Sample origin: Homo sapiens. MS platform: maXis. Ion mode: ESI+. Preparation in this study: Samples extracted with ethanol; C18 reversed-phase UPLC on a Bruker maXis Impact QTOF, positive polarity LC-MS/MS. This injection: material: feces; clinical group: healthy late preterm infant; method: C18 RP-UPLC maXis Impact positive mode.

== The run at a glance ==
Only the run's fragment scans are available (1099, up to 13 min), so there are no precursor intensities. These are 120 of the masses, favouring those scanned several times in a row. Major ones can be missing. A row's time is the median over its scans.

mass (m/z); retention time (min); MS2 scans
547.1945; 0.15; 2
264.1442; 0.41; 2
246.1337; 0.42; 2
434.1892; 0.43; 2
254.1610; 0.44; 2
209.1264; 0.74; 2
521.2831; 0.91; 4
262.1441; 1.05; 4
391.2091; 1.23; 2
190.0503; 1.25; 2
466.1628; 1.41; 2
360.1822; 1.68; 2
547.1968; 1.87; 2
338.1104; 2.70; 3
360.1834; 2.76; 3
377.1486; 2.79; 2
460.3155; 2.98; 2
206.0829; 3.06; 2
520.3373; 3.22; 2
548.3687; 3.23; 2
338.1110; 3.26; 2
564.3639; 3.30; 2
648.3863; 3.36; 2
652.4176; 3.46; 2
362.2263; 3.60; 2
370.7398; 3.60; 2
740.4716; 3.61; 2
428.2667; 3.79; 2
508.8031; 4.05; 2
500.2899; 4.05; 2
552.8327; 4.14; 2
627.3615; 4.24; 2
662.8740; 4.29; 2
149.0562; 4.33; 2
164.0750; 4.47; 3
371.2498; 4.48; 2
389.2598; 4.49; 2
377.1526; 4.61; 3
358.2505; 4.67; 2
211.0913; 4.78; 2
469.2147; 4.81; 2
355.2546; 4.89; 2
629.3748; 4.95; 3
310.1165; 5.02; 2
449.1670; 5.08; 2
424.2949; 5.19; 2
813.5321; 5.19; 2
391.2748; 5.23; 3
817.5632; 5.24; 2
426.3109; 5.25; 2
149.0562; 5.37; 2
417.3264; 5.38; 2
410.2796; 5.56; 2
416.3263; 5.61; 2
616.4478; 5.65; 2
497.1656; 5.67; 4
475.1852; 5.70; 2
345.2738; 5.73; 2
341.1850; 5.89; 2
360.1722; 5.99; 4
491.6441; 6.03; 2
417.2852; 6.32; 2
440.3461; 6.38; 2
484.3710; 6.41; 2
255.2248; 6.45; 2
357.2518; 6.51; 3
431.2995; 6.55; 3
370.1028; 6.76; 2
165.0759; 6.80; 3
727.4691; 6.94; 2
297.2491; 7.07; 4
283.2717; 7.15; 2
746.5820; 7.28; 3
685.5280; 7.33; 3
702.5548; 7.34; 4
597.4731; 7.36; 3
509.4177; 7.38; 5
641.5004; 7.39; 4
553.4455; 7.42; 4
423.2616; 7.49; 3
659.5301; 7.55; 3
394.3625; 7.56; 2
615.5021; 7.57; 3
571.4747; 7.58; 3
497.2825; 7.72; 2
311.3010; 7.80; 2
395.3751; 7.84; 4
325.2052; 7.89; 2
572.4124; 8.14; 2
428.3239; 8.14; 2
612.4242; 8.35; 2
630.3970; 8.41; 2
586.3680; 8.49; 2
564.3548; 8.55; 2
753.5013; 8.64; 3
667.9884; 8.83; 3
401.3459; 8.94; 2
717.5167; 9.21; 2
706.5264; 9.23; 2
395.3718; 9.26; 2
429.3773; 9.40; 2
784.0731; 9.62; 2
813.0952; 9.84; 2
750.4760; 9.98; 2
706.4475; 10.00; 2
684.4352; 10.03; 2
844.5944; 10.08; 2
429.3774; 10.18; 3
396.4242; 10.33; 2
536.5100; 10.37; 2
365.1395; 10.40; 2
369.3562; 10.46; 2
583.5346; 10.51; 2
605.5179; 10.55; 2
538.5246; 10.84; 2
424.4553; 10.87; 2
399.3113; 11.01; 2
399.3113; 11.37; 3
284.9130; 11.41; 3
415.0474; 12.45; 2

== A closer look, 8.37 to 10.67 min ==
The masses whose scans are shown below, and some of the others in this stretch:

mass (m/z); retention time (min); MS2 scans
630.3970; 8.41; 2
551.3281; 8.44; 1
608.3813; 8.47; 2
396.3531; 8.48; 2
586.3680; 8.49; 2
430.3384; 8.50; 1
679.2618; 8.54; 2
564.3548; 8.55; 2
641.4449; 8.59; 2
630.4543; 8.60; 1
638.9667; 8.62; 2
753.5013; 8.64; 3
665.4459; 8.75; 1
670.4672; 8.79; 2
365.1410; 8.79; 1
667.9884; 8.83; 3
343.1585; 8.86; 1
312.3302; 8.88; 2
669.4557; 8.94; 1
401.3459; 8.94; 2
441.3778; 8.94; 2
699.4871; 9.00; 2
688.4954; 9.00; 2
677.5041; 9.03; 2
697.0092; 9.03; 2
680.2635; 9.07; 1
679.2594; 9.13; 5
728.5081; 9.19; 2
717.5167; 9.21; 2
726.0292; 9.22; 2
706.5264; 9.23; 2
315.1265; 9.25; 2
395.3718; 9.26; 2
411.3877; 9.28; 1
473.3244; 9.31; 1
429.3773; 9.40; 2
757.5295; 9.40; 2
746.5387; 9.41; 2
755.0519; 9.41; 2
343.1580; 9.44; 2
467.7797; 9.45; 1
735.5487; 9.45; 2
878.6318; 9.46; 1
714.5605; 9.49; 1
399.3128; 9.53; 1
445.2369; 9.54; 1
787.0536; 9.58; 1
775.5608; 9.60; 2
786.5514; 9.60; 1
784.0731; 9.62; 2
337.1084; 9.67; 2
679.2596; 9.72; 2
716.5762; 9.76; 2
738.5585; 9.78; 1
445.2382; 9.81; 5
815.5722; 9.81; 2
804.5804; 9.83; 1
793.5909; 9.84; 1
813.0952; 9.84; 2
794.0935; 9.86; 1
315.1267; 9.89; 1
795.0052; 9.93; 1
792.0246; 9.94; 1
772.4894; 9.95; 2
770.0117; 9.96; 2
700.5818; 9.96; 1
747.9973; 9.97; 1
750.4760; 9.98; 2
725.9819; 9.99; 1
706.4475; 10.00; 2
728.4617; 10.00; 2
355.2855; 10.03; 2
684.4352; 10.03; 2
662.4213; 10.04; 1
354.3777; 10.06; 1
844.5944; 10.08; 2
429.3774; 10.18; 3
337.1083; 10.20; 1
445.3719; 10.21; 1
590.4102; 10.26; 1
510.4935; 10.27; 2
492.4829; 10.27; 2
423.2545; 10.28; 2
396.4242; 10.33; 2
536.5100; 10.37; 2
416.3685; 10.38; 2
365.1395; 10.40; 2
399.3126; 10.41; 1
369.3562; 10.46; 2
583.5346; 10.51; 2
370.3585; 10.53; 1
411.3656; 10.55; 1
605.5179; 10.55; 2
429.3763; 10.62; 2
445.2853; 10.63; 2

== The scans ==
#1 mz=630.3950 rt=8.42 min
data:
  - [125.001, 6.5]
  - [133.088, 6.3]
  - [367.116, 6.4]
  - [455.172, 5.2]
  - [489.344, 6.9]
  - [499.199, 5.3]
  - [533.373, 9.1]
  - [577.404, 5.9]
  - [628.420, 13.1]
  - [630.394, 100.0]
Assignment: No annotation.

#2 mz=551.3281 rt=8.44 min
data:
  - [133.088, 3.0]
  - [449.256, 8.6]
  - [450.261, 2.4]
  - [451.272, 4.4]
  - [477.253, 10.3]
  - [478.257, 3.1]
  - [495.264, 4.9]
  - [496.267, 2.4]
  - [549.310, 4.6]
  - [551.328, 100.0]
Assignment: Ion formula probably C33H44FN2O4+. A better scan would help confirm this. Confidence 0.73.
Fragment ions: 551.328: C33H44FN2O4+ precursor; 495.264: C29H36FN2O4+ loss of C4H8; 477.253: C29H34FN2O3+ loss of C4H10O
Ranked candidates for C33H43FN2O4 [M+H]+: Cc1nc2c(cc(C3CCC(C)(C)CC3)n2C)c(-c2cc(F)c3c(c2C)CCCO3)c1C(OC(C)(C)C)C(=O)O 27%; other 73%

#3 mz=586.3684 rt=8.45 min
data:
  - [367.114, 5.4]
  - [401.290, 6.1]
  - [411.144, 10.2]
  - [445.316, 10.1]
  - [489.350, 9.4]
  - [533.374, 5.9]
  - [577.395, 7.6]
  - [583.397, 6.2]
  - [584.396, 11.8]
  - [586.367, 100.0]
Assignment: Unassigned.

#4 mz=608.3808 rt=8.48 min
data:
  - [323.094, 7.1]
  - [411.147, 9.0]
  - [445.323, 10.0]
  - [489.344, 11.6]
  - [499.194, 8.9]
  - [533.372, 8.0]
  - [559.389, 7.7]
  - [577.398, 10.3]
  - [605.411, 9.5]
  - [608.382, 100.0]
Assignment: Not annotated.

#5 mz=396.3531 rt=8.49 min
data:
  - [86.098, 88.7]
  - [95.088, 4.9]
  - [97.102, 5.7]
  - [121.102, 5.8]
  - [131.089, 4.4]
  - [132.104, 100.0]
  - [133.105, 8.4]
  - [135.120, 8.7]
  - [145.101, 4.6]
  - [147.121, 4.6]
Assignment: C24H46NO3+; most likely C24H45NO3 as [M+H]+. No structure assigned. Confidence 0.96. Likely class: Carboxylic acids and derivatives.
Fragment ions: 145.101: C11H13+; 132.104: C6H14NO2+; 121.102: C9H13+; 97.102: C7H13+; 86.098: C5H12N+

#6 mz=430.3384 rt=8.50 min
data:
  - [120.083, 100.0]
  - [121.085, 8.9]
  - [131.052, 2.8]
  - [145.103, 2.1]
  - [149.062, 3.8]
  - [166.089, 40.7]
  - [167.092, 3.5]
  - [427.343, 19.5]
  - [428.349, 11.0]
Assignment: Ion formula probably C27H44NO3+. A better scan would help confirm this. Confidence 0.74.
Fragment ions: 166.089: C9H12NO2+; 120.083: C8H10N+

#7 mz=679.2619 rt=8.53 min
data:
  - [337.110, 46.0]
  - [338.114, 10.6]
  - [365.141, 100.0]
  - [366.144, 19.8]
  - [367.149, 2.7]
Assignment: Formula candidates: C33H43O15+ 0.39; C40H39O10+ 0.08.

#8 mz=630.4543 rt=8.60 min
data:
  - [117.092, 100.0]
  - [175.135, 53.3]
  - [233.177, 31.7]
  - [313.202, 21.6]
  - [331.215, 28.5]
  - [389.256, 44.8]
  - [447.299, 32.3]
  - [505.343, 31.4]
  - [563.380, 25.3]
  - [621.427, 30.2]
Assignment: Ion formula probably C32H65NNaO9+. This ion alone may not settle the call. Confidence 0.58.
Fragment ions: 233.177: C12H25O4+; 175.135: C9H19O3+; 117.092: C6H13O2+

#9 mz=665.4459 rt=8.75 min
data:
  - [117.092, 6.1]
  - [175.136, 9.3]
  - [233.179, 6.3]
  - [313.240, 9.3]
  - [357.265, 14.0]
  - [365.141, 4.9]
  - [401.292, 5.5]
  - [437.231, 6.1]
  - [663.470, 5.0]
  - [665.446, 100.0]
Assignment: Formula candidates: C34H66O10P+ 0.21.

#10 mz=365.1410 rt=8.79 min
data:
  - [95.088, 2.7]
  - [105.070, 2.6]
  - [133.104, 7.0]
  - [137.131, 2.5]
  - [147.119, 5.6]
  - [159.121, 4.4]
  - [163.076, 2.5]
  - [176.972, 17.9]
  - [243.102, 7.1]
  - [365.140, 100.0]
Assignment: Ion formula probably C20H22NaO5+. A better scan would help confirm this.

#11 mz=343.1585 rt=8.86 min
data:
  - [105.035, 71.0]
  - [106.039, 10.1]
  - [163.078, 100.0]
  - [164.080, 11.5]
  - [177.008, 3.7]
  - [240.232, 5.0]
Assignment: [M+H]+ of C20H22O5; best candidate, uncertain: Di(propylene glycol) dibenzoate, CC(COCC(C)OC(=O)c1ccccc1)OC(=O)c1ccccc1. Confidence 0.61. Likely class: Benzene and substituted derivatives.
Fragment ions: 163.078: C10H11O2+; 105.035: C7H5O+
Ranked candidates for C20H22O5 [M+H]+: Di(propylene glycol) dibenzoate, CC(COCC(C)OC(=O)c1ccccc1)OC(=O)c1ccccc1 61%; 2-(2-benzoyloxypropoxy)propyl benzoate, CC(COC(=O)c1ccccc1)OCC(C)OC(=O)c1ccccc1 11%; 3-(3-benzoyloxypropoxy)propyl benzoate, O=C(OCCCOCCCOC(=O)c1ccccc1)c1ccccc1 10%; 2-(1-benzoyloxypropan-2-yloxy)propyl benzoate, CC(COC(=O)c1ccccc1)OC(C)COC(=O)c1ccccc1 9%; other 9%

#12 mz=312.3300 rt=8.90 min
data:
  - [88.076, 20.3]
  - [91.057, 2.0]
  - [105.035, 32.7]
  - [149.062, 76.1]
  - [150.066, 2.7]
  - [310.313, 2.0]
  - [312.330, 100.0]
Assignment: The ion is C20H42NO+. A better scan would help confirm this.

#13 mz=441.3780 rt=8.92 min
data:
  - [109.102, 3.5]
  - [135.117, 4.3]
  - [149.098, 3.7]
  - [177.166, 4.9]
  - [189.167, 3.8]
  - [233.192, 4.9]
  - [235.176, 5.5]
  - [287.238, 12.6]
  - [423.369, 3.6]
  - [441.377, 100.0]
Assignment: Tentatively 11-oxo-alpha-amyrin, CC1CCC2(C)CCC3(C)C(=CC(=O)C4C5(C)CCC(O)C(C)(C)C5CCC43C)C2C1C or a related isomer (C30H48O2, [M+H]+). Confidence 0.61. Likely class: Prenol lipids.
Fragment ions: 441.377: C30H49O2+ precursor; 423.369: C30H47O+ loss of H2O; 287.238: C20H31O+; 233.192: C16H25O+; 189.167: C14H21+; 177.166: C13H21+; 149.098: C10H13O+; 135.117: C10H15+; 109.102: C8H13+
Ranked candidates for C30H48O2 [M+H]+: 11-oxo-alpha-amyrin, CC1CCC2(C)CCC3(C)C(=CC(=O)C4C5(C)CCC(O)C(C)(C)C5CCC43C)C2C1C 23%; 11-oxo-beta-amyrin, CC1(C)CCC2(C)CCC3(C)C(=CC(=O)C4C5(C)CCC(O)C(C)(C)C5CCC43C)C2C1 14%; other 63%

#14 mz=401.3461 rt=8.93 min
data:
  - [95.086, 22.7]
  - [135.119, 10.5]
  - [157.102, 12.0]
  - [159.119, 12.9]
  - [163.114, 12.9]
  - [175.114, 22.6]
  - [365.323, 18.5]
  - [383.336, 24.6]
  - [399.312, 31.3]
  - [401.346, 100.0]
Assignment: C27H45O2+; most likely C27H44O2 as [M+H]+. No structure assigned. Confidence 0.80. Likely class: Steroids and steroid derivatives. A better scan would help confirm this.
Fragment ions: 401.346: C27H45O2+ precursor; 383.336: C27H43O+ loss of H2O; 365.323: C27H41+ loss of 2 H2O; 175.114: C12H15O+; 163.114: C11H15O+; 159.119: C12H15+; 157.102: C12H13+; 135.119: C10H15+; 95.086: C7H11+

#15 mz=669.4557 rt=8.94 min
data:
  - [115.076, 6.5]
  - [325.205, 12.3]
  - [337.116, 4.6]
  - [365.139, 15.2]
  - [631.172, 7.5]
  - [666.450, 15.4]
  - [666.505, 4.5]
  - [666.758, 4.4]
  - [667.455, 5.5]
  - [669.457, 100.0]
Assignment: Ion formula probably C35H67NaO8P+. This ion alone may not settle the call.

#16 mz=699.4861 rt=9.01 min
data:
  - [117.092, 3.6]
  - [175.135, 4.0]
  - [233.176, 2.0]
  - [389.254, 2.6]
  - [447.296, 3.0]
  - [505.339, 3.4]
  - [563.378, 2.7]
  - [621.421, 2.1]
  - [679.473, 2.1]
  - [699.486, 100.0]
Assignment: Tentatively the lipid PC 30:4 (C38H68NO8P, [M+H]+). What was isolated is the M+1 isotope of that ion. Confidence 0.52.

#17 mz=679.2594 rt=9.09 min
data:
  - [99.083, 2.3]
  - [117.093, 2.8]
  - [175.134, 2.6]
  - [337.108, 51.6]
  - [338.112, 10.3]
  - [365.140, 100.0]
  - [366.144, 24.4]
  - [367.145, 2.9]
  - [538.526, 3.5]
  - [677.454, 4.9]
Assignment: Formula candidates: C40H39O10+ 0.20.

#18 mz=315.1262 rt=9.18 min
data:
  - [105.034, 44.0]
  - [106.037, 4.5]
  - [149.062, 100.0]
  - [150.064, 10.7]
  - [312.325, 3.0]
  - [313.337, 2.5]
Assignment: [M+H]+ of C18H18O5; probably Diethylene glycol dibenzoate, O=C(OCCOCCOC(=O)c1ccccc1)c1ccccc1 or a near isomer. Confidence 0.89.
Fragment ions: 149.062: C9H9O2+; 105.034: C7H5O+
Ranked candidates for C18H18O5 [M+H]+: Diethylene glycol dibenzoate, O=C(OCCOCCOC(=O)c1ccccc1)c1ccccc1 42%; other 58%

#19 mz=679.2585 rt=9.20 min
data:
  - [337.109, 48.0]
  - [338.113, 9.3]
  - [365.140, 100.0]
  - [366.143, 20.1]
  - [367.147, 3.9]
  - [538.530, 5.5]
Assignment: Formula candidates: C40H39O10+ 0.19.

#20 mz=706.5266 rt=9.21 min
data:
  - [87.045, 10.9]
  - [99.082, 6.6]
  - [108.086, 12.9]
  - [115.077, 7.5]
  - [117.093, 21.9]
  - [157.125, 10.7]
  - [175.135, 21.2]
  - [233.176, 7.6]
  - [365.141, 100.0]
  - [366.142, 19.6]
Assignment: By mass alone: 157.125 C9H17O2+, 87.045 C4H7O2+.

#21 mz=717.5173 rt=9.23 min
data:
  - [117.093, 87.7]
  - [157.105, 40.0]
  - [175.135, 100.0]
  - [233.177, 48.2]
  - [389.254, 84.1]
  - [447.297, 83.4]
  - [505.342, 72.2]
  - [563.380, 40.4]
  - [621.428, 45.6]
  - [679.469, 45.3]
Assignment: Formula candidates: C39H74O9P+ 0.09.

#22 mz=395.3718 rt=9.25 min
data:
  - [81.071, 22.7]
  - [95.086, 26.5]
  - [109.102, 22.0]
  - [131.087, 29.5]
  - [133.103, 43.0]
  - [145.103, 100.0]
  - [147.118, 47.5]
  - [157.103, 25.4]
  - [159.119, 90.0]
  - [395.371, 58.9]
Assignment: Ion formula probably C29H47+. Confidence 0.88. Likely class: Steroids and steroid derivatives.
Fragment ions: 395.371: C29H47+ precursor; 159.119: C12H15+; 157.103: C12H13+; 147.118: C11H15+; 145.103: C11H13+; 133.103: C10H13+; 131.087: C10H11+; 109.102: C8H13+; 95.086: C7H11+; 81.071: C6H9+
Ranked candidates: Ikshusterol, CCC(CCC(C)C1CCC2C3C(O)C=C4CC(O)CCC4(C)C3CCC12C)C(C)C as [M+H-2H2O]+ 19%; Stigmast-4-ene-3,6-diol, CCC(CCC(C)C1CCC2C3CC(O)C4=CC(O)CCC4(C)C3CCC12C)C(C)C as [M+H-2H2O]+ 4%; CCC(CCC(C)C1CCC2C3C=CC4=CC=CCC4(C)C3CCC12C)C(C)C as [M+H]+ 4%; other 73%

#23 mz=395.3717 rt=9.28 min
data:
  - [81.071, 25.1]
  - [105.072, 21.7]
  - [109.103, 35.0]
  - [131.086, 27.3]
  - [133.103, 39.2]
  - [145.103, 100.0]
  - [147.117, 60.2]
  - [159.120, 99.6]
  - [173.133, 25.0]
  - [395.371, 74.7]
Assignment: Ion formula probably C29H47+. Confidence 0.88. Likely class: Steroids and steroid derivatives.
Fragment ions: 395.371: C29H47+ precursor; 173.133: C13H17+; 159.120: C12H15+; 147.117: C11H15+; 145.103: C11H13+; 133.103: C10H13+; 131.086: C10H11+; 109.103: C8H13+; 105.072: C8H9+; 81.071: C6H9+
Ranked candidates: Ikshusterol, CCC(CCC(C)C1CCC2C3C(O)C=C4CC(O)CCC4(C)C3CCC12C)C(C)C as [M+H-2H2O]+ 19%; Stigmast-4-ene-3,6-diol, CCC(CCC(C)C1CCC2C3CC(O)C4=CC(O)CCC4(C)C3CCC12C)C(C)C as [M+H-2H2O]+ 4%; CCC(CCC(C)C1CCC2C3C=CC4=CC=CCC4(C)C3CCC12C)C(C)C as [M+H]+ 4%; other 73%

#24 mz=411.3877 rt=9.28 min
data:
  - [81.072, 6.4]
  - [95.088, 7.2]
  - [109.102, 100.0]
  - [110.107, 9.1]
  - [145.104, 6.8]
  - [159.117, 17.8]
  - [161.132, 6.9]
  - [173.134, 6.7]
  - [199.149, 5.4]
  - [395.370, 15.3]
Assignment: C26H51O3+; most likely C26H50O3 as [M+H]+. No structure assigned. A better scan would help confirm this. Confidence 0.87.
Fragment ions: 173.134: C13H17+; 159.117: C12H15+; 145.104: C11H13+; 109.102: C8H13+; 81.072: C6H9+

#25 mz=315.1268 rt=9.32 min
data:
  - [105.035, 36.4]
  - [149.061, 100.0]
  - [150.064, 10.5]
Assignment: [M+H]+ of C18H18O5; probably Diethylene glycol dibenzoate, O=C(OCCOCCOC(=O)c1ccccc1)c1ccccc1 or a near isomer. Confidence 0.89.
Fragment ions: 149.061: C9H9O2+; 105.035: C7H5O+
Ranked candidates for C18H18O5 [M+H]+: Diethylene glycol dibenzoate, O=C(OCCOCCOC(=O)c1ccccc1)c1ccccc1 45%; other 55%

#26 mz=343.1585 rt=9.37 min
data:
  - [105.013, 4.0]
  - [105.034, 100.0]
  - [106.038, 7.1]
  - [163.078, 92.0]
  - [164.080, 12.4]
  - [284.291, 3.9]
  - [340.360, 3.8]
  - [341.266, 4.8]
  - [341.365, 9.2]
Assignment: [M+H]+ of C20H22O5; best candidate, uncertain: Di(propylene glycol) dibenzoate, CC(COCC(C)OC(=O)c1ccccc1)OC(=O)c1ccccc1. Confidence 0.60. Likely class: Benzene and substituted derivatives.
Fragment ions: 163.078: C10H11O2+; 105.034: C7H5O+
Ranked candidates for C20H22O5 [M+H]+: Di(propylene glycol) dibenzoate, CC(COCC(C)OC(=O)c1ccccc1)OC(=O)c1ccccc1 60%; 2-(2-benzoyloxypropoxy)propyl benzoate, CC(COC(=O)c1ccccc1)OCC(C)OC(=O)c1ccccc1 11%; 3-(3-benzoyloxypropoxy)propyl benzoate, O=C(OCCCOCCCOC(=O)c1ccccc1)c1ccccc1 10%; 2-(1-benzoyloxypropan-2-yloxy)propyl benzoate, CC(COC(=O)c1ccccc1)OC(C)COC(=O)c1ccccc1 9%; other 10%

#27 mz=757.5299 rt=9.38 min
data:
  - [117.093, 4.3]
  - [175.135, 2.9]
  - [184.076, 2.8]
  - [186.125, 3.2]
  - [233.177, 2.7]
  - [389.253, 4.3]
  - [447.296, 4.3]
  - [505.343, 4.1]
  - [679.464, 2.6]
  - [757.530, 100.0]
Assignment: Ion formula probably C42H75N2NaO6P+. This ion alone may not settle the call. Confidence 0.88.
Fragment ions: 757.530: C42H75N2NaO6P+ precursor; 447.296: C20H45N2NaO5P+; 186.125: C11H17NNa+; 175.135: C9H19O3+; 117.093: C6H13O2+

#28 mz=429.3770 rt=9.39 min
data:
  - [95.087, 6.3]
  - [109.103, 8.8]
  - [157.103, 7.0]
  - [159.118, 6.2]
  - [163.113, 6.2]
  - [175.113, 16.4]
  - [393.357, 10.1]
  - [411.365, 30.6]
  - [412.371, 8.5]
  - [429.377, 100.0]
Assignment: Tentatively CCC(CCC(C)C1CCC2C3C(=O)C=C4CC(O)CCC4(C)C3CCC12C)C(C)C or a related isomer (C29H48O2, [M+H]+). Confidence 0.51. Likely class: Steroids and steroid derivatives.
Fragment ions: 429.377: C29H49O2+ precursor; 411.365: C29H47O+ loss of H2O; 393.357: C29H45+ loss of 2 H2O; 175.113: C12H15O+; 163.113: C11H15O+; 159.118: C12H15+; 157.103: C12H13+; 109.103: C8H13+; 95.087: C7H11+
Ranked candidates for C29H48O2 [M+H]+: CCC(CCC(C)C1CCC2C3C(=O)C=C4CC(O)CCC4(C)C3CCC12C)C(C)C 35%; CCC(CCC(C)C1CCC2C3C(C=O)=C4CC(O)CCC4(C)C3CCC12C)C(C)C 7%; Stigmastane-3,6-dione, CCC(CCC(C)C1CCC2C3CC(=O)C4CC(=O)CCC4(C)C3CCC12C)C(C)C 5%; other 53%

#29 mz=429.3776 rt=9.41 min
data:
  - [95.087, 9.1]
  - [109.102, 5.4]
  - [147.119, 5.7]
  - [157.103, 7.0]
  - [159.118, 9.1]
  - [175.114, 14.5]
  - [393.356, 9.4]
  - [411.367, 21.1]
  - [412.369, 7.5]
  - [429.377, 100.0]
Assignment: Tentatively CCC(CCC(C)C1CCC2C3C(=O)C=C4CC(O)CCC4(C)C3CCC12C)C(C)C or a related isomer (C29H48O2, [M+H]+). Confidence 0.51. Likely class: Steroids and steroid derivatives.
Fragment ions: 429.377: C29H49O2+ precursor; 411.367: C29H47O+ loss of H2O; 393.356: C29H45+ loss of 2 H2O; 175.114: C12H15O+; 159.118: C12H15+; 157.103: C12H13+; 147.119: C11H15+; 109.102: C8H13+; 95.087: C7H11+
Ranked candidates for C29H48O2 [M+H]+: CCC(CCC(C)C1CCC2C3C(=O)C=C4CC(O)CCC4(C)C3CCC12C)C(C)C 24%; 6alpha-hydroxystigmast-4-en-3-one, CCC(CCC(C)C1CCC2C3CC(O)C4=CC(=O)CCC4(C)C3CCC12C)C(C)C 10%; CCC(CCC(C)C1CCC2C3C(C=O)=C4CC(O)CCC4(C)C3CCC12C)C(C)C 5%; other 61%

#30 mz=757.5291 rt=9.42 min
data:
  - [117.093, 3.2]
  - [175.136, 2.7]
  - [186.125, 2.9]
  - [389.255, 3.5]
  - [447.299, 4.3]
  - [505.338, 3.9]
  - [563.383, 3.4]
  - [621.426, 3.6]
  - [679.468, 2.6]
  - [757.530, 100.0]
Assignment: Ion formula probably C42H75N2NaO6P+. This ion alone may not settle the call. Confidence 0.87.
Fragment ions: 757.530: C42H75N2NaO6P+ precursor; 186.125: C11H17NNa+; 117.093: C6H13O2+

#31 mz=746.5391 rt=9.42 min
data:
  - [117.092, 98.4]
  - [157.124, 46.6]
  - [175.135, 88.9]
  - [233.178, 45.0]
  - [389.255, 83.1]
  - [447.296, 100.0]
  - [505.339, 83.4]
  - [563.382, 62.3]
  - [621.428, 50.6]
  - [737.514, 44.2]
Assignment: Not annotated.

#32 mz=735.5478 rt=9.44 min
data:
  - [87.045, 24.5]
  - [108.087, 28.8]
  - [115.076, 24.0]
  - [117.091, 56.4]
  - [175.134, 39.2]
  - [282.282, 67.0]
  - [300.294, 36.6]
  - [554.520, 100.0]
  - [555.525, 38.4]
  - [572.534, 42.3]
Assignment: Ion formula probably C42H76N2O6P+. A better scan would help confirm this. Confidence 0.83.
Fragment ions: 300.294: C18H38NO2+; 282.282: C18H36NO+; 175.134: C9H19O3+; 117.091: C6H13O2+; 115.076: C6H11O2+; 87.045: C4H7O2+

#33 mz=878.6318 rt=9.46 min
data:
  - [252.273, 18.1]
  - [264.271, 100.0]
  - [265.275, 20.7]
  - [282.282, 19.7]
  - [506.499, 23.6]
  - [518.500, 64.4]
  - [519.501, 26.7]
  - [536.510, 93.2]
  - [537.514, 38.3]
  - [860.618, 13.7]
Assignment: Tentatively the lipid Hex2Cer 34:1;O3 (C46H87NO14, [M+H]+). Confidence 0.89.
Fragment ions: 860.618: C46H86NO13+ loss of H2O; 536.510: C34H66NO3+; 518.500: C34H64NO2+; 506.499: C33H64NO2+; 282.282: C18H36NO+; 264.271: C18H34N+; 252.273: C17H34N+

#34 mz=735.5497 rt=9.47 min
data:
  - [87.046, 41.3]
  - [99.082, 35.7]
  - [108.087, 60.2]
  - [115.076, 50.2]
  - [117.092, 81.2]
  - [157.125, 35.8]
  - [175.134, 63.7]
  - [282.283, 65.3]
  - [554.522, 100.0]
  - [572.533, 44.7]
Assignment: Ion formula probably C42H76N2O6P+. A better scan would help confirm this. Confidence 0.83.
Fragment ions: 282.283: C18H36NO+; 175.134: C9H19O3+; 157.125: C9H17O2+; 117.092: C6H13O2+; 115.076: C6H11O2+; 99.082: C6H11O+; 87.046: C4H7O2+

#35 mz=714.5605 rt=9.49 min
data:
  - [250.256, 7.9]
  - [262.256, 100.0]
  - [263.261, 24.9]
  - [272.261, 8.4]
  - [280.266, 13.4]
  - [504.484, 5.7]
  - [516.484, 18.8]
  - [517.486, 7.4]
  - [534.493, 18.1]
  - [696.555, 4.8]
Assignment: Tentatively the lipid HexCer 34:2;O3 (C40H75NO9, [M+H]+). Confidence 0.52.
Fragment ions: 534.493: C34H64NO3+; 516.484: C34H62NO2+; 504.484: C33H62NO2+; 280.266: C18H34NO+; 272.261: C16H34NO2+; 262.256: C18H32N+; 250.256: C17H32N+

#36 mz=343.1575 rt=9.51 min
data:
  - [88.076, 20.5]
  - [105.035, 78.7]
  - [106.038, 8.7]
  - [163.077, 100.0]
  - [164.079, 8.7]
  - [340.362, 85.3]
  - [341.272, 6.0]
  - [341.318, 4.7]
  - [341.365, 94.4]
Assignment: [M+H]+ of C20H22O5: Di(propylene glycol) dibenzoate, CC(COCC(C)OC(=O)c1ccccc1)OC(=O)c1ccccc1, or an isomer much like it. Some main peaks are unassigned, so the spectrum may be mixed.

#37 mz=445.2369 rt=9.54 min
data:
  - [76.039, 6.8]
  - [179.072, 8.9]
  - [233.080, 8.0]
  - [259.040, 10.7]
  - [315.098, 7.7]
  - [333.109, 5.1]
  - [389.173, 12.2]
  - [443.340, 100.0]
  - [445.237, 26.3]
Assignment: Ion formula probably C20H39NaO7P+. Some main peaks are unassigned, so the spectrum may be mixed.

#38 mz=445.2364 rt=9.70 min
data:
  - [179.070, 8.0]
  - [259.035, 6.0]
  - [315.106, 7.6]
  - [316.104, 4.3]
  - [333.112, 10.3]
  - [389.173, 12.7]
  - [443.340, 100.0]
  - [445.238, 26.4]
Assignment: Ion formula probably C20H39NaO7P+. Some main peaks are unassigned, so the spectrum may be mixed.

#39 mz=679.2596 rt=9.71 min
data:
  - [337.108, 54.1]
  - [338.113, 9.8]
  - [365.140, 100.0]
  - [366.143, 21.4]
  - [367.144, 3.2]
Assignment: Formula candidates: C40H39O10+ 0.16.

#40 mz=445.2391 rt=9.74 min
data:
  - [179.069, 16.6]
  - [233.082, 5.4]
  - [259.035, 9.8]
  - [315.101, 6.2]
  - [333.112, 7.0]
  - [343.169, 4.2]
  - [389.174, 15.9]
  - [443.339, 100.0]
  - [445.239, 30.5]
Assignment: Ion formula probably C20H39NaO7P+. A better scan would help confirm this. Some main peaks are unassigned, so the spectrum may be mixed.

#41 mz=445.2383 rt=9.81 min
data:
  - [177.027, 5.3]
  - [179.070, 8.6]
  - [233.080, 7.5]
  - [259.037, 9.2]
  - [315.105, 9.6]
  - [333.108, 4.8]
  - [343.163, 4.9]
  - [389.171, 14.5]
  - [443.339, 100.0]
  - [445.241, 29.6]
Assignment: Ion formula probably C20H39NaO7P+. Some main peaks are unassigned, so the spectrum may be mixed.

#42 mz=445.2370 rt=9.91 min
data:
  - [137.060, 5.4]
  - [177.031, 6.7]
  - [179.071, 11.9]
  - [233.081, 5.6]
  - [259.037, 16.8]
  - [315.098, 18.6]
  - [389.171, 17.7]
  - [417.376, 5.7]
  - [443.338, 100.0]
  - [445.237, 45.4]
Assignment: Ion formula probably C20H39NaO7P+.

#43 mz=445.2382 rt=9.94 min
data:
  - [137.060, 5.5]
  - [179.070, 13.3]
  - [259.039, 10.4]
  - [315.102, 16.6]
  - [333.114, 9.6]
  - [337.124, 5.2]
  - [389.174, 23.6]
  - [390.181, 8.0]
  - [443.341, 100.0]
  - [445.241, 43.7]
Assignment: Ion formula probably C20H39NaO7P+.

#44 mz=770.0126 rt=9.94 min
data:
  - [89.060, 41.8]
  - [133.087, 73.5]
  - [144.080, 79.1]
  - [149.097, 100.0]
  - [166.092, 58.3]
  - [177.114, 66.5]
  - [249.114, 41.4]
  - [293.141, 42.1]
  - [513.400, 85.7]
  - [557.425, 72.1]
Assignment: By mass alone: 89.060 C4H9O2+. Often a marker: 89.060 (polyethylene glycol unit); isomers are possible.

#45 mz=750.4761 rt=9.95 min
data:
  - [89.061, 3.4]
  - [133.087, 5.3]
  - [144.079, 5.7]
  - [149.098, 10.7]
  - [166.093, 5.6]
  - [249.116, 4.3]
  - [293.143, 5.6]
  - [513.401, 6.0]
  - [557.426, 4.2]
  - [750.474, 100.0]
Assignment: Formula candidates: C41H69NO9P+ 0.09. By mass alone: 89.061 C4H9O2+. Often a marker: 89.061 (polyethylene glycol unit); isomers are possible.

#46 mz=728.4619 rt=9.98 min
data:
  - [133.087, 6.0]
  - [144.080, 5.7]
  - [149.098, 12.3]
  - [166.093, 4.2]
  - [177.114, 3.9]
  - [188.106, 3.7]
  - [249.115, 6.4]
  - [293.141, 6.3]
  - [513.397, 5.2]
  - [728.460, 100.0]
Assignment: Not annotated.

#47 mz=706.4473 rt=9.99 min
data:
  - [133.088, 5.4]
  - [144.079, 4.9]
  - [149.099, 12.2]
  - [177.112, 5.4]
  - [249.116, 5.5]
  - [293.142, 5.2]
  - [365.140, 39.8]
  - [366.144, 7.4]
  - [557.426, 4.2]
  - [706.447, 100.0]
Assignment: Formula candidates: C39H65NO8P+ 0.30.

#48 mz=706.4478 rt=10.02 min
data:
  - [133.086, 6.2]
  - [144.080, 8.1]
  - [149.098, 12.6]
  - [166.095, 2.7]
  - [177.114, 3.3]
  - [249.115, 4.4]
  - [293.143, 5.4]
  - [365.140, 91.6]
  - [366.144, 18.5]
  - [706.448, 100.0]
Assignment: Formula candidates: C39H65NO8P+ 0.24.

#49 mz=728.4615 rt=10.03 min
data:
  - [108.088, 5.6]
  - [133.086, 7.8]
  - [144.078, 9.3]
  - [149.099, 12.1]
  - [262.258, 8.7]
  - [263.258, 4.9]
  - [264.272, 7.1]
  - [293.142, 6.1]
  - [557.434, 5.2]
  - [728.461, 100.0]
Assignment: Not annotated.

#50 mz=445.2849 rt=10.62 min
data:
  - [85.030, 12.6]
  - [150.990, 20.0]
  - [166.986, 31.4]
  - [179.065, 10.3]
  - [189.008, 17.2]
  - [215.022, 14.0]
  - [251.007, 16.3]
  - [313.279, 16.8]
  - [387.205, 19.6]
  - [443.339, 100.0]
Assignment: By mass alone: 85.030 C4H5O2+.

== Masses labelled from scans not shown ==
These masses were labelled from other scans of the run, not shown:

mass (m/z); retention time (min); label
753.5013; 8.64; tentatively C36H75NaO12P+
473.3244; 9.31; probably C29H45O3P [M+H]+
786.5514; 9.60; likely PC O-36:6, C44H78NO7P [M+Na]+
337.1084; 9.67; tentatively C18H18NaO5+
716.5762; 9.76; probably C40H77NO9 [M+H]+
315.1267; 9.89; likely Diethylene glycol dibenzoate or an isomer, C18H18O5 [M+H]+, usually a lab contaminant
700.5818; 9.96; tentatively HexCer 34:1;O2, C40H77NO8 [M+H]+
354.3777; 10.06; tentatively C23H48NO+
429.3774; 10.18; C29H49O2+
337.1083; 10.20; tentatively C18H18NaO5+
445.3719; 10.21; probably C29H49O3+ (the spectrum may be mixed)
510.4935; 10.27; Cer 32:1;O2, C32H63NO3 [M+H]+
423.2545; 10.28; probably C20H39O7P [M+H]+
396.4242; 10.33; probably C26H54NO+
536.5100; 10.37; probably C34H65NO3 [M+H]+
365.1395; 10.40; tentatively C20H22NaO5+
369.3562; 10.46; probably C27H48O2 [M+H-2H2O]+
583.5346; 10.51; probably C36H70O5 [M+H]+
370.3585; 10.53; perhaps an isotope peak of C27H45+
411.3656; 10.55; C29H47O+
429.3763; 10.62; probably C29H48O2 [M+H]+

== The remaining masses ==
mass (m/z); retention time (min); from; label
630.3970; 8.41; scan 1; unknown
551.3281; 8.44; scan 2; tentatively C33H44FN2O4+
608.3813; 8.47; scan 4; unknown
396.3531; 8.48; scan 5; probably C24H45NO3 [M+H]+
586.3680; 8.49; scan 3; unknown
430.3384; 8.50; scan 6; tentatively C27H44NO3+
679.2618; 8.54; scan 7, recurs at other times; unknown (perhaps background, or a peak's tail)
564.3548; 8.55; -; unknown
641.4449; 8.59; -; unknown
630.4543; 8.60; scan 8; tentatively C32H65NNaO9+
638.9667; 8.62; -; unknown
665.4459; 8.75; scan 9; unknown
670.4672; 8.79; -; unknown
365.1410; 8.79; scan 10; tentatively C20H22NaO5+
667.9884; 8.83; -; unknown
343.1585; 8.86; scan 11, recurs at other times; tentatively Di(propylene glycol) dibenzoate, C20H22O5 [M+H]+, usually a lab contaminant (perhaps background, or a peak's tail)
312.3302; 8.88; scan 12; probably C20H42NO+
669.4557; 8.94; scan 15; tentatively C35H67NaO8P+
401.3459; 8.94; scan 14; probably C27H44O2 [M+H]+
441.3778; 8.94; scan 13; tentatively 11-oxo-alpha-amyrin or an isomer, C30H48O2 [M+H]+
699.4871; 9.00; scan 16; perhaps an isotope peak of C38H69NO8P+
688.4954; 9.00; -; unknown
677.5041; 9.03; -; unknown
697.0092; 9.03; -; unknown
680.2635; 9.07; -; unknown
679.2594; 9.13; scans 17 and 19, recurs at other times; unknown (perhaps background, or a peak's tail)
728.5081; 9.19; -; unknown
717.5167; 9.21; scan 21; unknown
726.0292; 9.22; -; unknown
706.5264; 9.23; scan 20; unknown
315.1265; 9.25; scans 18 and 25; likely Diethylene glycol dibenzoate or an isomer, C18H18O5 [M+H]+, usually a lab contaminant
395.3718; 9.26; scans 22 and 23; tentatively C29H47+
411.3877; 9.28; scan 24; probably C26H50O3 [M+H]+
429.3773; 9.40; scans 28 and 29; tentatively CCC(CCC(C)C1CCC2C3C(=O)C=C4CC(O)CCC4(C)C3CCC12C)C(C)C or an isomer, C29H48O2 [M+H]+
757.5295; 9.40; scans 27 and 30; tentatively C42H75N2NaO6P+
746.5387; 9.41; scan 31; unknown
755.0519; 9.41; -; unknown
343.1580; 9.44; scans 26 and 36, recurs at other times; likely Di(propylene glycol) dibenzoate or an isomer, C20H22O5 [M+H]+ (the spectrum may be mixed), usually a lab contaminant (perhaps background, or a peak's tail)
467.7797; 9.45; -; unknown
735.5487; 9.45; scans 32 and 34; tentatively C42H76N2O6P+
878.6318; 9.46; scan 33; tentatively Hex2Cer 34:1;O3, C46H87NO14 [M+H]+
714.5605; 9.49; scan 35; tentatively HexCer 34:2;O3, C40H75NO9 [M+H]+
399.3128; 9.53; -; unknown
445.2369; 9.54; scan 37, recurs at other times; tentatively C20H39NaO7P+ (the spectrum may be mixed) (perhaps background, or a peak's tail)
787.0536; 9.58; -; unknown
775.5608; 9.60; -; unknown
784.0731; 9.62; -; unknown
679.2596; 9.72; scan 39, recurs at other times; unknown (perhaps background, or a peak's tail)
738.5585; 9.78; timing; probably [M+Na]+ of the molecule that gives 716.5762 (C40H77NO9)
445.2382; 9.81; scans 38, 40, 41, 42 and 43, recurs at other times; tentatively C20H39NaO7P+ (the spectrum may be mixed) (perhaps background, or a peak's tail)
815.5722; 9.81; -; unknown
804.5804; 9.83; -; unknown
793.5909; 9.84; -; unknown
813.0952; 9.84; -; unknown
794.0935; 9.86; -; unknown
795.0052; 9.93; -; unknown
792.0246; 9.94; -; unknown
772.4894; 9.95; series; likely an ethoxylated polymer, in a series with steps of C2H4O
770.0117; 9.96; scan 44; unknown
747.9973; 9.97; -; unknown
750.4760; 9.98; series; likely an ethoxylated polymer, in a series with steps of C2H4O
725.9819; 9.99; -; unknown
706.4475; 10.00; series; likely an ethoxylated polymer, in a series with steps of C2H4O
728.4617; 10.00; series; likely an ethoxylated polymer, in a series with steps of C2H4O
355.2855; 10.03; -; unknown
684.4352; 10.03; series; likely an ethoxylated polymer, in a series with steps of C2H4O
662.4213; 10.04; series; likely an ethoxylated polymer, in a series with steps of C2H4O
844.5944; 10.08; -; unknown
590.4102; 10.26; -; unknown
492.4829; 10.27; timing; probably [M+H-H2O]+ of the molecule that gives 510.4935 (Cer 32:1;O2)
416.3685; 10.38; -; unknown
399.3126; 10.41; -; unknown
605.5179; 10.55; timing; probably [M+Na]+ of the molecule that gives 583.5346 (C36H70O5)
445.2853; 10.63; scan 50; unknown

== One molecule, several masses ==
- At 9.76 min, 2 masses probably come from one molecule, C40H77NO9: 716.5762 [M+H]+ and 738.5585 [M+Na]+.
- At 10.27 min, 2 masses probably come from one molecule, Cer 32:1;O2 (C32H63NO3): 510.4935 [M+H]+ and 492.4829 [M+H-H2O]+.
- At 10.51 min, 2 masses probably come from one molecule, C36H70O5: 583.5346 [M+H]+ and 605.5179 [M+Na]+.